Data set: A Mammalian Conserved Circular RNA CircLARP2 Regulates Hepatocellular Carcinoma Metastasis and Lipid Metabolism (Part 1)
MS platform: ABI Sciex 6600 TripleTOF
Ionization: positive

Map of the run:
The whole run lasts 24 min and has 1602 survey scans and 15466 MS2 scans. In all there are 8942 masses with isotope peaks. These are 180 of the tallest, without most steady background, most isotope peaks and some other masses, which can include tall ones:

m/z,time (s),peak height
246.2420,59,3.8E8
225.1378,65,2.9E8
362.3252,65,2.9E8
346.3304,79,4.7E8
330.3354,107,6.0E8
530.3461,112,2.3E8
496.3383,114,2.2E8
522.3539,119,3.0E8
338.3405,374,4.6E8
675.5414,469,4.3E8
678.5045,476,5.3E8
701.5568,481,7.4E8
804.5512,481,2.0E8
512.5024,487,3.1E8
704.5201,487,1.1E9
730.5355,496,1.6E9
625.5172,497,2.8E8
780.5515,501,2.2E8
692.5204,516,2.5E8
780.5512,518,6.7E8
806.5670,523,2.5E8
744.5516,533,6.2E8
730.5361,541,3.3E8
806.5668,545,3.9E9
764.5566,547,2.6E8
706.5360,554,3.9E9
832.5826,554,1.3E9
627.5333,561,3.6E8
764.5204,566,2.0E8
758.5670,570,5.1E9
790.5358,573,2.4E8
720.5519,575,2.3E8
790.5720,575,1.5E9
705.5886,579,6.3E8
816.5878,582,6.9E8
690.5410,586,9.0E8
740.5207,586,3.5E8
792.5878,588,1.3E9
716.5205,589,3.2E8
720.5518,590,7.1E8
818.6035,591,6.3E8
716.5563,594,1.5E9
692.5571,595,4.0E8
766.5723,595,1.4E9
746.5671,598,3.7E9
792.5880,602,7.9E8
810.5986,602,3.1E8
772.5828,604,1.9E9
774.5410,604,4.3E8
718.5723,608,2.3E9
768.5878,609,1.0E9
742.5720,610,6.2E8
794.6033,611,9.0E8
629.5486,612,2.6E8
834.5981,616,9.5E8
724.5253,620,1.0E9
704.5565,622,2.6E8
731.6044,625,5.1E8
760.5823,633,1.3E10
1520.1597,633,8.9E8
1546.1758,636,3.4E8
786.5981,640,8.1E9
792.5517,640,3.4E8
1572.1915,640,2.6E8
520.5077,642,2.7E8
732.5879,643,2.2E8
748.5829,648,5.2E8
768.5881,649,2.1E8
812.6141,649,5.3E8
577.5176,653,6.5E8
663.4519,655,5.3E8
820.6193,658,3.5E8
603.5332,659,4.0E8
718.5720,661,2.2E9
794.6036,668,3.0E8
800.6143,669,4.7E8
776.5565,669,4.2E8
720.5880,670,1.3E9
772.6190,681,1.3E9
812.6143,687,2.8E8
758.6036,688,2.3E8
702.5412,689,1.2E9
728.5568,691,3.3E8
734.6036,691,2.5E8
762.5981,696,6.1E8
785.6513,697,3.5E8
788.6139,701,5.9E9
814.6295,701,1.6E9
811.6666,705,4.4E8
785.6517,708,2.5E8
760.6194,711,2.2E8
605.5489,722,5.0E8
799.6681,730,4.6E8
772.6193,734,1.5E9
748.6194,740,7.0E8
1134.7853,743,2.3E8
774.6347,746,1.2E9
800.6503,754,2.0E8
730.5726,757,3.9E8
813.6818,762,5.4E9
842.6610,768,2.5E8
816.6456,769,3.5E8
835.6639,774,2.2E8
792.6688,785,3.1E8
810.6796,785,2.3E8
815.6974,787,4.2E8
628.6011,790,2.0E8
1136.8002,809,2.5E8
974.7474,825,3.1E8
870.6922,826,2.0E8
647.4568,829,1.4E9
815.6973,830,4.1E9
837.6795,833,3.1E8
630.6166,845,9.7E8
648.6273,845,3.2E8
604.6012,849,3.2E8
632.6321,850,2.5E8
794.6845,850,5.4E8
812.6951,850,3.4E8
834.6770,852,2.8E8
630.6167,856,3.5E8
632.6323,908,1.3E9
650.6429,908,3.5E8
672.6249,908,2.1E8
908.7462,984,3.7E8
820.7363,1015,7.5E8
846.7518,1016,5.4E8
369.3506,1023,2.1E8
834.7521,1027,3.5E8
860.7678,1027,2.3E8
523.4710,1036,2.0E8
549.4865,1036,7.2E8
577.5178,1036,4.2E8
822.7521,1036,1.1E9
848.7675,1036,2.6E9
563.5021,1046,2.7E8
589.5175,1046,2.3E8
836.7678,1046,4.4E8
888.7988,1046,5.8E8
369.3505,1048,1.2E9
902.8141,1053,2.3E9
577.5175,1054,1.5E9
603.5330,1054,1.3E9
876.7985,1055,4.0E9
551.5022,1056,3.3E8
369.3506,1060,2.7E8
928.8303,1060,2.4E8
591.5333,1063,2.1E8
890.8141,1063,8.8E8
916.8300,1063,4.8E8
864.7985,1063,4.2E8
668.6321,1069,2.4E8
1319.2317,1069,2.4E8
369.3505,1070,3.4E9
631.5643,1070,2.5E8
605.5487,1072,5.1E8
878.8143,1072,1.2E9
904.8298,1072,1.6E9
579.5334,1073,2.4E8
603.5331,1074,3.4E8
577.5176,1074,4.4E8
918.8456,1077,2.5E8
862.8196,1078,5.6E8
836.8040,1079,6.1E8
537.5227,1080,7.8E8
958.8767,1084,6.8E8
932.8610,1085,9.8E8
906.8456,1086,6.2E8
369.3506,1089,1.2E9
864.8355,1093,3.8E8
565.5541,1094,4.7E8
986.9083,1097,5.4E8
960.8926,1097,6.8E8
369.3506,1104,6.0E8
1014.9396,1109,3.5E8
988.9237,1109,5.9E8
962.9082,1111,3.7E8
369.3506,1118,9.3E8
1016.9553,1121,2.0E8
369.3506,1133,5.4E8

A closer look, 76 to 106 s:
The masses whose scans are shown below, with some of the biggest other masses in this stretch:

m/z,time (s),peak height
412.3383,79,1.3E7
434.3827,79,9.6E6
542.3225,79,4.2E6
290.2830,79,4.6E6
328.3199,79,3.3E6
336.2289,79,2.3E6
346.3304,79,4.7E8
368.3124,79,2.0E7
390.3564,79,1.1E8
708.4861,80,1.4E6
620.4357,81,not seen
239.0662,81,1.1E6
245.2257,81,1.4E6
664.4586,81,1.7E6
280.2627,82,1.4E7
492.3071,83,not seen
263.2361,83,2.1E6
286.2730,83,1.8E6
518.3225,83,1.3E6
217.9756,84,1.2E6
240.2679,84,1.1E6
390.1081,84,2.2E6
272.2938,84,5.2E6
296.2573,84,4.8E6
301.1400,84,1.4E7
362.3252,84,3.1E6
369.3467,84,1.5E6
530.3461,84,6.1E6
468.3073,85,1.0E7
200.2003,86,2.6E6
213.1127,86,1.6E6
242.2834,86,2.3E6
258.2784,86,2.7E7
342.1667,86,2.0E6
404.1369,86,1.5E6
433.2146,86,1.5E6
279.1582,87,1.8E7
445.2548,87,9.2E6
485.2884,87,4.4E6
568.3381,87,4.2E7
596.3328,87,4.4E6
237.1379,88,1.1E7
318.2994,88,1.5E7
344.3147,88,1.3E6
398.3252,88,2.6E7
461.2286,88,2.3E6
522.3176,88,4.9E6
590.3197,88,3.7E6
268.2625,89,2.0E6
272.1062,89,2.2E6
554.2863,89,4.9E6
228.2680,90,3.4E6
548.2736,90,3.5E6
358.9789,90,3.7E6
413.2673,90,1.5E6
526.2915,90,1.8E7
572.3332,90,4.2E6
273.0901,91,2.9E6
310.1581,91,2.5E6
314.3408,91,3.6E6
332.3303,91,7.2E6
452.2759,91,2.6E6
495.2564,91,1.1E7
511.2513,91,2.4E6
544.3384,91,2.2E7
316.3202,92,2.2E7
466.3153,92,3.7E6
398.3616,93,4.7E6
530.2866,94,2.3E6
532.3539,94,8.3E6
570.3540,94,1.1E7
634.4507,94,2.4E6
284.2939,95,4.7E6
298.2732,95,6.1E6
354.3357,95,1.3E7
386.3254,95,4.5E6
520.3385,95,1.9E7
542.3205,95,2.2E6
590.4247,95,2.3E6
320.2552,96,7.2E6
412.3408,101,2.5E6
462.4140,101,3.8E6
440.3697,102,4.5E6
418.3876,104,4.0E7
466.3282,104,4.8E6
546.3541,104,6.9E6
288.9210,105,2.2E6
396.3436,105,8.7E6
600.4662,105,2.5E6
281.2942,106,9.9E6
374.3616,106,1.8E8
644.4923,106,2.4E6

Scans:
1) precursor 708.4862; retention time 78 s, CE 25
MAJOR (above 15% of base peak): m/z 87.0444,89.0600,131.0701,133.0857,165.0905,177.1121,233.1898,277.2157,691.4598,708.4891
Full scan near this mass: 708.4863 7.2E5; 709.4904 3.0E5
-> Fragment formulas: 133.0857 C6H13O3+, 89.0600 C4H9O2+. Tentatively Octoxynol-11, CC(C)(C)CC(C)(C)c1ccc(OCCOCCOCCOCCOCCOCCOCCOCCOCCOCCOCCO)cc1 (C36H66O12, [M+NH4]+).
Candidates for C36H66O12 [M+NH4]+, with the chance of each: 57% Octoxynol-11, CC(C)(C)CC(C)(C)c1ccc(OCCOCCOCCOCCOCCOCCOCCOCCOCCOCCOCCO)cc1; 8% CCCCCCCCc1ccc(OCCOCCOCCOCCOCCOCCOCCOCCOCCOCCOCCO)cc1; 35% none of these

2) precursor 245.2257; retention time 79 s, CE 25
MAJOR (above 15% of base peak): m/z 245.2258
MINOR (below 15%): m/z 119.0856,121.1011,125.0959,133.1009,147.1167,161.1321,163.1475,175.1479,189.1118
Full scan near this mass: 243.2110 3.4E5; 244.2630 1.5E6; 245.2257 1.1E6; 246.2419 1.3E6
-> Composition C18H29+; not identified further.

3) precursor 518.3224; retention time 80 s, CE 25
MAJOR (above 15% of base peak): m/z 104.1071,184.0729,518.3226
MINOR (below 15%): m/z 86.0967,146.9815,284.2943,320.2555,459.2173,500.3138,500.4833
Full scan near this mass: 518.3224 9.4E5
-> Fragment formulas: 500.3138 C26H47NO6P+, 184.0729 C5H15NO4P+, 104.1071 C5H14NO+, 86.0967 C5H12N+. C26H49NO7P+; most likely C26H48NO7P as [M+H]+. No structure assigned. Likely class: Glycerophospholipids.

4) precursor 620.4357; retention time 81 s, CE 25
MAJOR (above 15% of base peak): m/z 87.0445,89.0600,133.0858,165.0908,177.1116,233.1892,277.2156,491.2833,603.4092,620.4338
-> Assigned product ions: 603.4092 C32H59O10+, 277.2156 C18H29O2+, 233.1892 C16H25O+, 177.1116 C8H17O4+, 133.0858 C6H13O3+, 89.0600 C4H9O2+. [M+NH4]+ of C32H58O10; a weak lead is CCCCCCCCc1ccc(OCCOCCOCCOCCOCCOCCOCCOCCOCCO)cc1 or something close to it.
Candidates for C32H58O10 [M+NH4]+, with the chance of each: 17% CCCCCCCCc1ccc(OCCOCCOCCOCCOCCOCCOCCOCCOCCO)cc1; 17% Igepal CA, CC(C)(C)CC(C)(C)c1ccc(OCCOCCOCCOCCOCCOCCOCCOCCOCCO)cc1; 66% none of these

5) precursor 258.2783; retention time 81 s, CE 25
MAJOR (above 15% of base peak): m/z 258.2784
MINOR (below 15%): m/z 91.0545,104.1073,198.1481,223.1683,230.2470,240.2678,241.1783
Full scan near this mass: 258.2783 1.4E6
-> Fragment formulas: 240.2678 C16H34N+, 230.2470 C14H32NO+, 104.1073 C5H14NO+. Composition C16H36NO+; not identified further.

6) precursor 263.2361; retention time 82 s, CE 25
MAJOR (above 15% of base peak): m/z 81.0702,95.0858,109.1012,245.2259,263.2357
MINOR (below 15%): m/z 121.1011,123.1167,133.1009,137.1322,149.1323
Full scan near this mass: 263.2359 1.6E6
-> Composition C18H31O+; not identified further. Likely class: Fatty Acyls.

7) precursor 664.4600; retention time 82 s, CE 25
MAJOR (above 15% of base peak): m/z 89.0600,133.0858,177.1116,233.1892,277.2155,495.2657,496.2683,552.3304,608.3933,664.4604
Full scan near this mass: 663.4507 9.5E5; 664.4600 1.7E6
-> Peaks explained: 277.2155 C18H29O2+, 233.1892 C16H25O+, 177.1116 C8H17O4+, 133.0858 C6H13O3+, 89.0600 C4H9O2+. Best ion formula, uncertain: C34H66NO11+.

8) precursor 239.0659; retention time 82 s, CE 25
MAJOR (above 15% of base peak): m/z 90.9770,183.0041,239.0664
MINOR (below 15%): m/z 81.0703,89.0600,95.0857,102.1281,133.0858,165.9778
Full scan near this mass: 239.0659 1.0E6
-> C11H15N2S2+; most likely C11H14N2S2 as [M+H]+. No structure assigned.
Candidates for C11H14N2S2 [M+H]+, with the chance of each: 46% N-(1,3-benzothiazol-2-ylsulfanyl)-2-methylpropan-2-amine, CC(C)(C)NSc1nc2ccccc2s1; 54% none of these

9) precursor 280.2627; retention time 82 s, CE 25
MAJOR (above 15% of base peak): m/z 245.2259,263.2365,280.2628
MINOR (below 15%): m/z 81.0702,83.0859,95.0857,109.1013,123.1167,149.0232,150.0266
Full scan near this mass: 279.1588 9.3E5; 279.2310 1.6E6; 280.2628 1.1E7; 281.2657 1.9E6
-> Comes out with scan 6, and the two masses fit one molecule, C18H30O, as [M+H]+ there and [M+NH4]+ here. So this ion is probably C18H34NO+.

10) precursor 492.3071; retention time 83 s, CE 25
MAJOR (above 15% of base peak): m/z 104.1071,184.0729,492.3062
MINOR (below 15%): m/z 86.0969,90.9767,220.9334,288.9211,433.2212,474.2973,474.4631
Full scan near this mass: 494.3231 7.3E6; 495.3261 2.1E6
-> LPC 16:2, C24H46NO7P, [M+H]+; lysophosphatidylcholine by its class-specific fragments. Double-bond position and branching are not determined.

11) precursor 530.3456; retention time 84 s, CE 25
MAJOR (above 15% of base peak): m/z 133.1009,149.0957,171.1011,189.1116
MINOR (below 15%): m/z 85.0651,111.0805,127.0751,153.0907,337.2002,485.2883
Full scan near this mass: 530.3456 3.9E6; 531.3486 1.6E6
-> Assigned product ions: 189.1116 C9H17O4+, 133.1009 C10H13+. C31H48NO6+; most likely C31H44O6 as [M+NH4]+. No structure assigned. Likely class: Benzene and substituted derivatives.

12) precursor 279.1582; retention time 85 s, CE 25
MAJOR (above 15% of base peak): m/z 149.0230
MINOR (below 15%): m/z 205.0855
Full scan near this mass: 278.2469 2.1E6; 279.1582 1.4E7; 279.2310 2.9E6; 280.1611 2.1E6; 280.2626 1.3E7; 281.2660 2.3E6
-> [M+H]+ of C16H22O4; a weak lead is Dibutyl phthalate, CCCCOC(=O)c1ccccc1C(=O)OCCCC or something close to it.
Candidates for C16H22O4 [M+H]+, with the chance of each: 48% Dibutyl phthalate, CCCCOC(=O)c1ccccc1C(=O)OCCCC; 5% Diisobutyl phthalate, CC(C)COC(=O)c1ccccc1C(=O)OCC(C)C; 47% none of these

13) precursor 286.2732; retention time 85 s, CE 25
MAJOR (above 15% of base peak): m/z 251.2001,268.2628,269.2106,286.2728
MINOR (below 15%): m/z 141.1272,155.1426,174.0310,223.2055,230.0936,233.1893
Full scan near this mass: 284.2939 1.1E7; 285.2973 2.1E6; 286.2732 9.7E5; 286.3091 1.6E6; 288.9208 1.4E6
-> C17H36NO2+; most likely C17H35NO2 as [M+H]+. No structure assigned.

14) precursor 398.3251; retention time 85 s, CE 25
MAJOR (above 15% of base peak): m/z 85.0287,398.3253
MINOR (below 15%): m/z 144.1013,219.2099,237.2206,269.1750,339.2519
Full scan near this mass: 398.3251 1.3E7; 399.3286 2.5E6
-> Fragments are those of a acylcarnitine. Mass fits CAR 16:1, C23H43NO4, as [M+H]+.

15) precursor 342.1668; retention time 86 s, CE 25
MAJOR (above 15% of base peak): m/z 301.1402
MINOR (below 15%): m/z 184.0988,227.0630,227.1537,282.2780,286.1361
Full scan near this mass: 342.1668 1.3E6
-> Best ion formula, uncertain: C18H25NNaO4+. Another ion of the same compound would help confirm this.

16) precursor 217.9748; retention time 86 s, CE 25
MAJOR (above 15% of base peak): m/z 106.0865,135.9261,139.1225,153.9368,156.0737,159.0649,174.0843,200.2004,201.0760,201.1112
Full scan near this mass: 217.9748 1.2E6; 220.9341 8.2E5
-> No annotation.

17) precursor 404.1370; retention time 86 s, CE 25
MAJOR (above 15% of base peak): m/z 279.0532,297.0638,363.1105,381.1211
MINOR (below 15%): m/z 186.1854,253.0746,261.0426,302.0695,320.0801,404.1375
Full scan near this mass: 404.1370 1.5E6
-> Candidate ion formulas, none certain: C17H26NO8S+, score 0.11.

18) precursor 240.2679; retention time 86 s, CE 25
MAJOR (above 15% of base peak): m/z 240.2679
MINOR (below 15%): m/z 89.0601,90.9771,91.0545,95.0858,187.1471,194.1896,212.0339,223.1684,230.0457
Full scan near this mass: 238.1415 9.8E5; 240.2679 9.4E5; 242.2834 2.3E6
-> Appears at about the same time as scan 5, which has this ion among its fragments, so it may be a piece broken off in the ion source. Without that clue: Composition C16H34N+; not identified further. May be an in-source fragment.

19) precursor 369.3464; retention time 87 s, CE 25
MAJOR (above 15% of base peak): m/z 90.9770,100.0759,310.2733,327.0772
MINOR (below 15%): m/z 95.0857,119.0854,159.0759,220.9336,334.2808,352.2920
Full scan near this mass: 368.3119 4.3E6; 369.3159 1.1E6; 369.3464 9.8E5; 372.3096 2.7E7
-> Best ion formula, uncertain: C22H45N2O2+. Another ion of the same compound would help confirm this. The spectrum may be mixed.

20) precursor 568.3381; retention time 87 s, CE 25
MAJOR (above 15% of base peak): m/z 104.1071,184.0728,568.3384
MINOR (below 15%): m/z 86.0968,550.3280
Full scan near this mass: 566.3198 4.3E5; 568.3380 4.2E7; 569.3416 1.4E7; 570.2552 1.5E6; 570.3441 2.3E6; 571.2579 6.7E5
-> lysophosphatidylcholine; LPC 22:6; C30H50NO7P; [M+H]+.

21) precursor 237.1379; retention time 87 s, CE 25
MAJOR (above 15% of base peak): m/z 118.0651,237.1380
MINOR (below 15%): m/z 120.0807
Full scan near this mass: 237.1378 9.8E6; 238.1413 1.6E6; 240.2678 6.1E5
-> [M+H]+ of C16H16N2, probably 1,2-di(1-phenylethylidene)hydrazine, CC(=NN=C(C)c1ccccc1)c1ccccc1.
Candidates for C16H16N2 [M+H]+, with the chance of each: 74% 1,2-di(1-phenylethylidene)hydrazine, CC(=NN=C(C)c1ccccc1)c1ccccc1; 26% none of these

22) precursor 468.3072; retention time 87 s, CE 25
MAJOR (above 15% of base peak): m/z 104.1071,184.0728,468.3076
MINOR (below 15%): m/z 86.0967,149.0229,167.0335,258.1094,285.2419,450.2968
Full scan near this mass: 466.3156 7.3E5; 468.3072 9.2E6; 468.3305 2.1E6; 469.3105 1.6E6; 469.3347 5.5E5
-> Peaks explained: 184.0728 C5H15NO4P+, 104.1071 C5H14NO+. LPC 14:0, C22H46NO7P, [M+H]+; lysophosphatidylcholine by its class-specific fragments. The spectrum gives chain length, not branching or attachment site.

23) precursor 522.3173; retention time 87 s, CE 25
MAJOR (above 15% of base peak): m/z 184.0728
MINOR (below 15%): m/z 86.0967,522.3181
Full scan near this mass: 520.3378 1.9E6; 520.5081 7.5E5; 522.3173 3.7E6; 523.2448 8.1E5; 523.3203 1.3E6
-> Best ion formula, uncertain: C25H49NO8P+.

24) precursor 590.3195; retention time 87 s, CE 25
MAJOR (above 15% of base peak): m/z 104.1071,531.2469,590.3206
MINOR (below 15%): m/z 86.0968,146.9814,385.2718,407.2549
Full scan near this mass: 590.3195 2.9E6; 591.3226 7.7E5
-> Elutes with scan 20, and the two masses fit one molecule, C30H50NO7P, as [M+H]+ there and [M+Na]+ here. Fragment formulas: 531.2469 C27H41NaO7P+, 104.1071 C5H14NO+. A weak lead: LPC 22:6, C30H50NO7P, [M+Na]+.

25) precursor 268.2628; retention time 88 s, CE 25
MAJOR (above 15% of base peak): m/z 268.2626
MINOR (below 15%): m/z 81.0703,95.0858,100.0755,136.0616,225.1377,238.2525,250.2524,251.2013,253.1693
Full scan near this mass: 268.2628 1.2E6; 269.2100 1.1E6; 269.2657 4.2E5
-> Assigned ions: 250.2524 C17H32N+, 238.2525 C16H32N+. Composition C17H34NO+; not identified further.

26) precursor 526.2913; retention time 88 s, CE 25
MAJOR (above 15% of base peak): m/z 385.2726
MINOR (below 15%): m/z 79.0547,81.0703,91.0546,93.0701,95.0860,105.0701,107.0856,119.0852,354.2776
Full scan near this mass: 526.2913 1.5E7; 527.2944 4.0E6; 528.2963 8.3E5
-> Level 3: LPE 22:6 | C27H44NO7P | [M+H]+.

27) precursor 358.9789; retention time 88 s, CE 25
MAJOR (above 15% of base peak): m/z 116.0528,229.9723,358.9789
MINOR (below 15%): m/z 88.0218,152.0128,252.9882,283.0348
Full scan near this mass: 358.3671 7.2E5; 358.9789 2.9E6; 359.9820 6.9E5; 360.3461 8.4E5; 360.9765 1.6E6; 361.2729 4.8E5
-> Reads as aluminium adduct ion (AlC15H8O7S+).

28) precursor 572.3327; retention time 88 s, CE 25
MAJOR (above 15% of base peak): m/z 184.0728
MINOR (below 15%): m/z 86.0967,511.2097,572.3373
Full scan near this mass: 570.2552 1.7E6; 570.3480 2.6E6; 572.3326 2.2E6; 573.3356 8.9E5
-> Best ion formula, uncertain: C29H51NO8P+.

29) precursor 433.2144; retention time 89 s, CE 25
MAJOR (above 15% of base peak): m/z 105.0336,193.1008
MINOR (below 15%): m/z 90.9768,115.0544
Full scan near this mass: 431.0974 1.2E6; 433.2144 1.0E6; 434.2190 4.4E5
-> Candidate ion formulas, none certain: C23H33N2O4S+, score 0.81. If right, neutral C23H32N2O4S, [M+H]+. Under C23H33N2O4S+: assigned ions: 115.0544 C9H7+, 105.0336 C7H5O+.

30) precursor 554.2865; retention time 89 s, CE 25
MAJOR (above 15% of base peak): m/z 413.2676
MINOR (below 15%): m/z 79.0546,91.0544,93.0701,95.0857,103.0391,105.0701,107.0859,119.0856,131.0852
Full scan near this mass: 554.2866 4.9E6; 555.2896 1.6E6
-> Assigned ions: 131.0852 C10H11+, 119.0856 C9H11+, 105.0701 C8H9+, 95.0857 C7H11+, 93.0701 C7H9+, 91.0544 C7H7+. Level 3: related to LPE 22:6, with +CO (+27.9949 Da). (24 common, 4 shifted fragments) Ion C28H45NO8P+, neutral C28H44NO8P. The link is tentative.

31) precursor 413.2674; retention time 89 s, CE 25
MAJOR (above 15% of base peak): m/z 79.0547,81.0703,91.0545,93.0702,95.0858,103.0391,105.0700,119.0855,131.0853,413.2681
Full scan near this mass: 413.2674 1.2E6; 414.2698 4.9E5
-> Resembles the [M+H]+ spectrum of Bufalin (CC12CCC(O)CC1CCC1C2CCC2(C)C(c3ccc(=O)oc3)CCC12O, m/z 387.2530); the precursor differs by +C2H2. (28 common, 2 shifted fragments) Ion C26H37O4+, neutral C26H36O4. Likely change: C2H2 more (two carbons and a double bond). The link is tentative.

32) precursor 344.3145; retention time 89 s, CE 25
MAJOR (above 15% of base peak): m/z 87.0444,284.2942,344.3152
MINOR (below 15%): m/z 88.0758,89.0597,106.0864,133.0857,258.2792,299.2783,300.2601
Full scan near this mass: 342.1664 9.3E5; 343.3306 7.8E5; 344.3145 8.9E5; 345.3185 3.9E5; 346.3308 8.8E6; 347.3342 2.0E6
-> C20H42NO3+; most likely C20H41NO3 as [M+H]+. No structure assigned.
Candidates for C20H41NO3 [M+H]+, with the chance of each: 19% CCCCCCCCCCCCCCN(CCO)CCOC(C)=O (in silico); 81% none of these

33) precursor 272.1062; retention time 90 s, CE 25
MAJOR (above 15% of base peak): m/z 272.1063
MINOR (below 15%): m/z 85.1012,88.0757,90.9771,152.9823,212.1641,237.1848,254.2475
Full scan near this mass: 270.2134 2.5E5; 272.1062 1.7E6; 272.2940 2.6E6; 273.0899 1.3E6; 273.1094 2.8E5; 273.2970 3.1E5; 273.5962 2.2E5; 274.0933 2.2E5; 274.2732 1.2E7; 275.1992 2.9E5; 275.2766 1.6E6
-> Low-mass fragments fit 88.0757 C4H10NO+, 85.1012 C6H13+. The spectrum may be mixed.

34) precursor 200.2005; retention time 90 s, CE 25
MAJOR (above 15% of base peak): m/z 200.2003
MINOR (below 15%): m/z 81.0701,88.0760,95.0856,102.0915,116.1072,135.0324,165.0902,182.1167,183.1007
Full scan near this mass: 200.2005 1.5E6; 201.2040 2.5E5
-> [M+H]+ of C12H25NO; a weak lead is Dodecanamide, CCCCCCCCCCCC(N)=O or something close to it.

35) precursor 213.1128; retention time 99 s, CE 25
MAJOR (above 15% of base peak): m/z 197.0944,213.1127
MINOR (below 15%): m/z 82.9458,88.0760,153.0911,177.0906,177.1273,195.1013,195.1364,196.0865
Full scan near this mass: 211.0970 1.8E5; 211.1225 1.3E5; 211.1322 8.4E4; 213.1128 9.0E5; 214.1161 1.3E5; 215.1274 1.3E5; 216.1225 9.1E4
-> C12H13N4+; most likely C12H12N4 as [M+H]+. No structure assigned.
Candidates for C12H12N4 [M+H]+, with the chance of each: 12% carbazole-3,6,9-triamine, Nc1ccc2c(c1)c1cc(N)ccc1n2N; 10% carbazole-2,7,9-triamine, Nc1ccc2c3ccc(N)cc3n(N)c2c1; 5% 5,10-dihydrophenazine-2,8-diamine, Nc1ccc2c(c1)Nc1cc(N)ccc1N2; 5% biphenylene-2,3,6,7-tetramine, Nc1cc2c(cc1N)-c1cc(N)c(N)cc1-2; 68% none of these

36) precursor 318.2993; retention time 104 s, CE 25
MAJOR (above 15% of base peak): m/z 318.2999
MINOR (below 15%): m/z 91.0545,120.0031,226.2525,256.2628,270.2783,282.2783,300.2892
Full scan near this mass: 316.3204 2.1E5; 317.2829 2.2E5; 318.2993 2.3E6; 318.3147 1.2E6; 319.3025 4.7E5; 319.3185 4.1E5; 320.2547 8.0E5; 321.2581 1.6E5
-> C18H40NO3+; most likely C18H39NO3 as [M+H]+. No structure assigned.

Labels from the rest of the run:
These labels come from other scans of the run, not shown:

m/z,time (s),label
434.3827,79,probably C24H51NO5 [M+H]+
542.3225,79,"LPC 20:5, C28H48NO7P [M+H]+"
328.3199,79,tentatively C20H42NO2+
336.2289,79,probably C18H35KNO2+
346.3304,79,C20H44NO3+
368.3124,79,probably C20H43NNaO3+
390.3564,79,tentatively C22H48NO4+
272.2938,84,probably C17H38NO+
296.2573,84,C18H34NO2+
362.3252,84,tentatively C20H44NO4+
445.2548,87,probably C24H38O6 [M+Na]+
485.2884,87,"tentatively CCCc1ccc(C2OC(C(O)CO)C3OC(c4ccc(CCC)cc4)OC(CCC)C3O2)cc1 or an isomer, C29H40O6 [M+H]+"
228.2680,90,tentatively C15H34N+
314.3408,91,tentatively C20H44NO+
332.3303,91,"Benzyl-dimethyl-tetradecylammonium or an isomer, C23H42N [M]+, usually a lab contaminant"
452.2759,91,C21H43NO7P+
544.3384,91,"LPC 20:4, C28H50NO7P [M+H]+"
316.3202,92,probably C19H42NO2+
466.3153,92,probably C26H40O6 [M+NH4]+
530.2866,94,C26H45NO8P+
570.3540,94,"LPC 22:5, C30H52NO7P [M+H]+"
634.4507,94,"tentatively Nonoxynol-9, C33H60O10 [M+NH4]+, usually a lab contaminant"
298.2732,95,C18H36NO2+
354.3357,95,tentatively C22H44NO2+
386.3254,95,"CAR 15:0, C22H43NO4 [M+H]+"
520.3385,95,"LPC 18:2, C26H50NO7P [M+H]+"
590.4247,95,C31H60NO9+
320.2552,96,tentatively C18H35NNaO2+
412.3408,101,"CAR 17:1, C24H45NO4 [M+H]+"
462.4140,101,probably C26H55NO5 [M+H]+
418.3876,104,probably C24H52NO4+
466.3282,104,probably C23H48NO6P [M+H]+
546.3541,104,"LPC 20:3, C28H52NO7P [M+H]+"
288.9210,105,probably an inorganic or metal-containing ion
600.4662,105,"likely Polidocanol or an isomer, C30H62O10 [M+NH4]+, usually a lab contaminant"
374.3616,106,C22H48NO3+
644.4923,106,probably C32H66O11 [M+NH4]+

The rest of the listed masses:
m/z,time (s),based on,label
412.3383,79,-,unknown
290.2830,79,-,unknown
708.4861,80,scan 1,"tentatively Octoxynol-11, C36H66O12 [M+NH4]+, usually a lab contaminant"
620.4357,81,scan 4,"tentatively CCCCCCCCc1ccc(OCCOCCOCCOCCOCCOCCOCCOCCOCCO)cc1 or an isomer, C32H58O10 [M+NH4]+, usually a lab contaminant (not in the survey scan, so doubtful)"
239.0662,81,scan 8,probably C11H14N2S2 [M+H]+
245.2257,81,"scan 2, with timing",probably [M+H-H2O]+ of the molecule that gives 280.2627 (C18H30O)
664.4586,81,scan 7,tentatively C34H66NO11+
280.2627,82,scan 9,"C18H34NO+, which with 263.2361 and 245.2257 fits [M+NH4]+ of C18H30O"
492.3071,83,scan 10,"LPC 16:2, C24H46NO7P [M+H]+ (not in the survey scan, so doubtful)"
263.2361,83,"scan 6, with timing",probably [M+H]+ of the molecule that gives 280.2627 (C18H30O)
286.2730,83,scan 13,probably C17H35NO2 [M+H]+
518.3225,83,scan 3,probably C26H48NO7P [M+H]+
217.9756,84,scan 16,unknown
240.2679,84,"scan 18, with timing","C16H34N+, probably an in-source fragment of the molecule that gives 258.2784 (C16H36NO+)"
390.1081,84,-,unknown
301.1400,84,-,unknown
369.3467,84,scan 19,tentatively C22H45N2O2+ (the spectrum may be mixed)
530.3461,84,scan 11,probably C31H44O6 [M+NH4]+
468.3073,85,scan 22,"LPC 14:0, C22H46NO7P [M+H]+"
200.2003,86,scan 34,"tentatively Dodecanamide or an isomer, C12H25NO [M+H]+, usually a lab contaminant"
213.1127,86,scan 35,probably C12H12N4 [M+H]+
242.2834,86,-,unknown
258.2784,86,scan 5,probably C16H36NO+
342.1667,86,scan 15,tentatively C18H25NNaO4+
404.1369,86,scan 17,unknown
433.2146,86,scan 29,unknown
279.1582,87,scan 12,"tentatively Dibutyl phthalate or an isomer, C16H22O4 [M+H]+, usually a lab contaminant"
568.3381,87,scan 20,"LPC 22:6, C30H50NO7P [M+H]+"
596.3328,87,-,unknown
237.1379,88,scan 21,"likely 1,2-di(1-phenylethylidene)hydrazine, C16H16N2 [M+H]+"
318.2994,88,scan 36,probably C18H39NO3 [M+H]+
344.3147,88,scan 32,probably C20H41NO3 [M+H]+
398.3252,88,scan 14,"CAR 16:1, C23H43NO4 [M+H]+"
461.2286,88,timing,probably [M+K]+ of the molecule that gives 445.2548 (C24H38O6)
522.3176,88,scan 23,tentatively C25H49NO8P+
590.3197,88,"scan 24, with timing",probably [M+Na]+ of the molecule that gives 568.3381 (LPC 22:6)
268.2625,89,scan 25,C17H34NO+
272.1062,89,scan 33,unknown
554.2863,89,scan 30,C28H45NO8P+
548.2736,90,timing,probably [M+Na]+ of the molecule that gives 526.2915 (LPE 22:6)
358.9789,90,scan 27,probably an aluminium adduct ion
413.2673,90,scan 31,probably C26H36O4 [M+H]+
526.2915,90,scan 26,"LPE 22:6, C27H44NO7P [M+H]+"
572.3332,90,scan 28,tentatively C29H51NO8P+
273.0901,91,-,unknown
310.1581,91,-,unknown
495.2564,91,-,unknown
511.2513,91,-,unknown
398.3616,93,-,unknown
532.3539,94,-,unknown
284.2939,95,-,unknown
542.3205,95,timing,probably [M+Na]+ of the molecule that gives 520.3385 (LPC 18:2)
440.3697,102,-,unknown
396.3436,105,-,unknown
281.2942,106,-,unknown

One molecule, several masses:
- At 82 s, 3 masses probably come from one molecule, C18H30O: 280.2627 [M+NH4]+, 263.2361 [M+H]+ and 245.2257 [M+H-H2O]+.
- At 87 s, 2 masses probably come from one molecule, LPC 22:6 (C30H50NO7P): 568.3381 [M+H]+ and 590.3197 [M+Na]+.
- At 87 s, 2 masses probably come from one molecule, C24H38O6: 445.2548 [M+Na]+ and 461.2286 [M+K]+.
- At 90 s, 2 masses probably come from one molecule, LPE 22:6 (C27H44NO7P): 526.2915 [M+H]+ and 548.2736 [M+Na]+.
- At 95 s, 2 masses probably come from one molecule, LPC 18:2 (C26H50NO7P): 520.3385 [M+H]+ and 542.3205 [M+Na]+.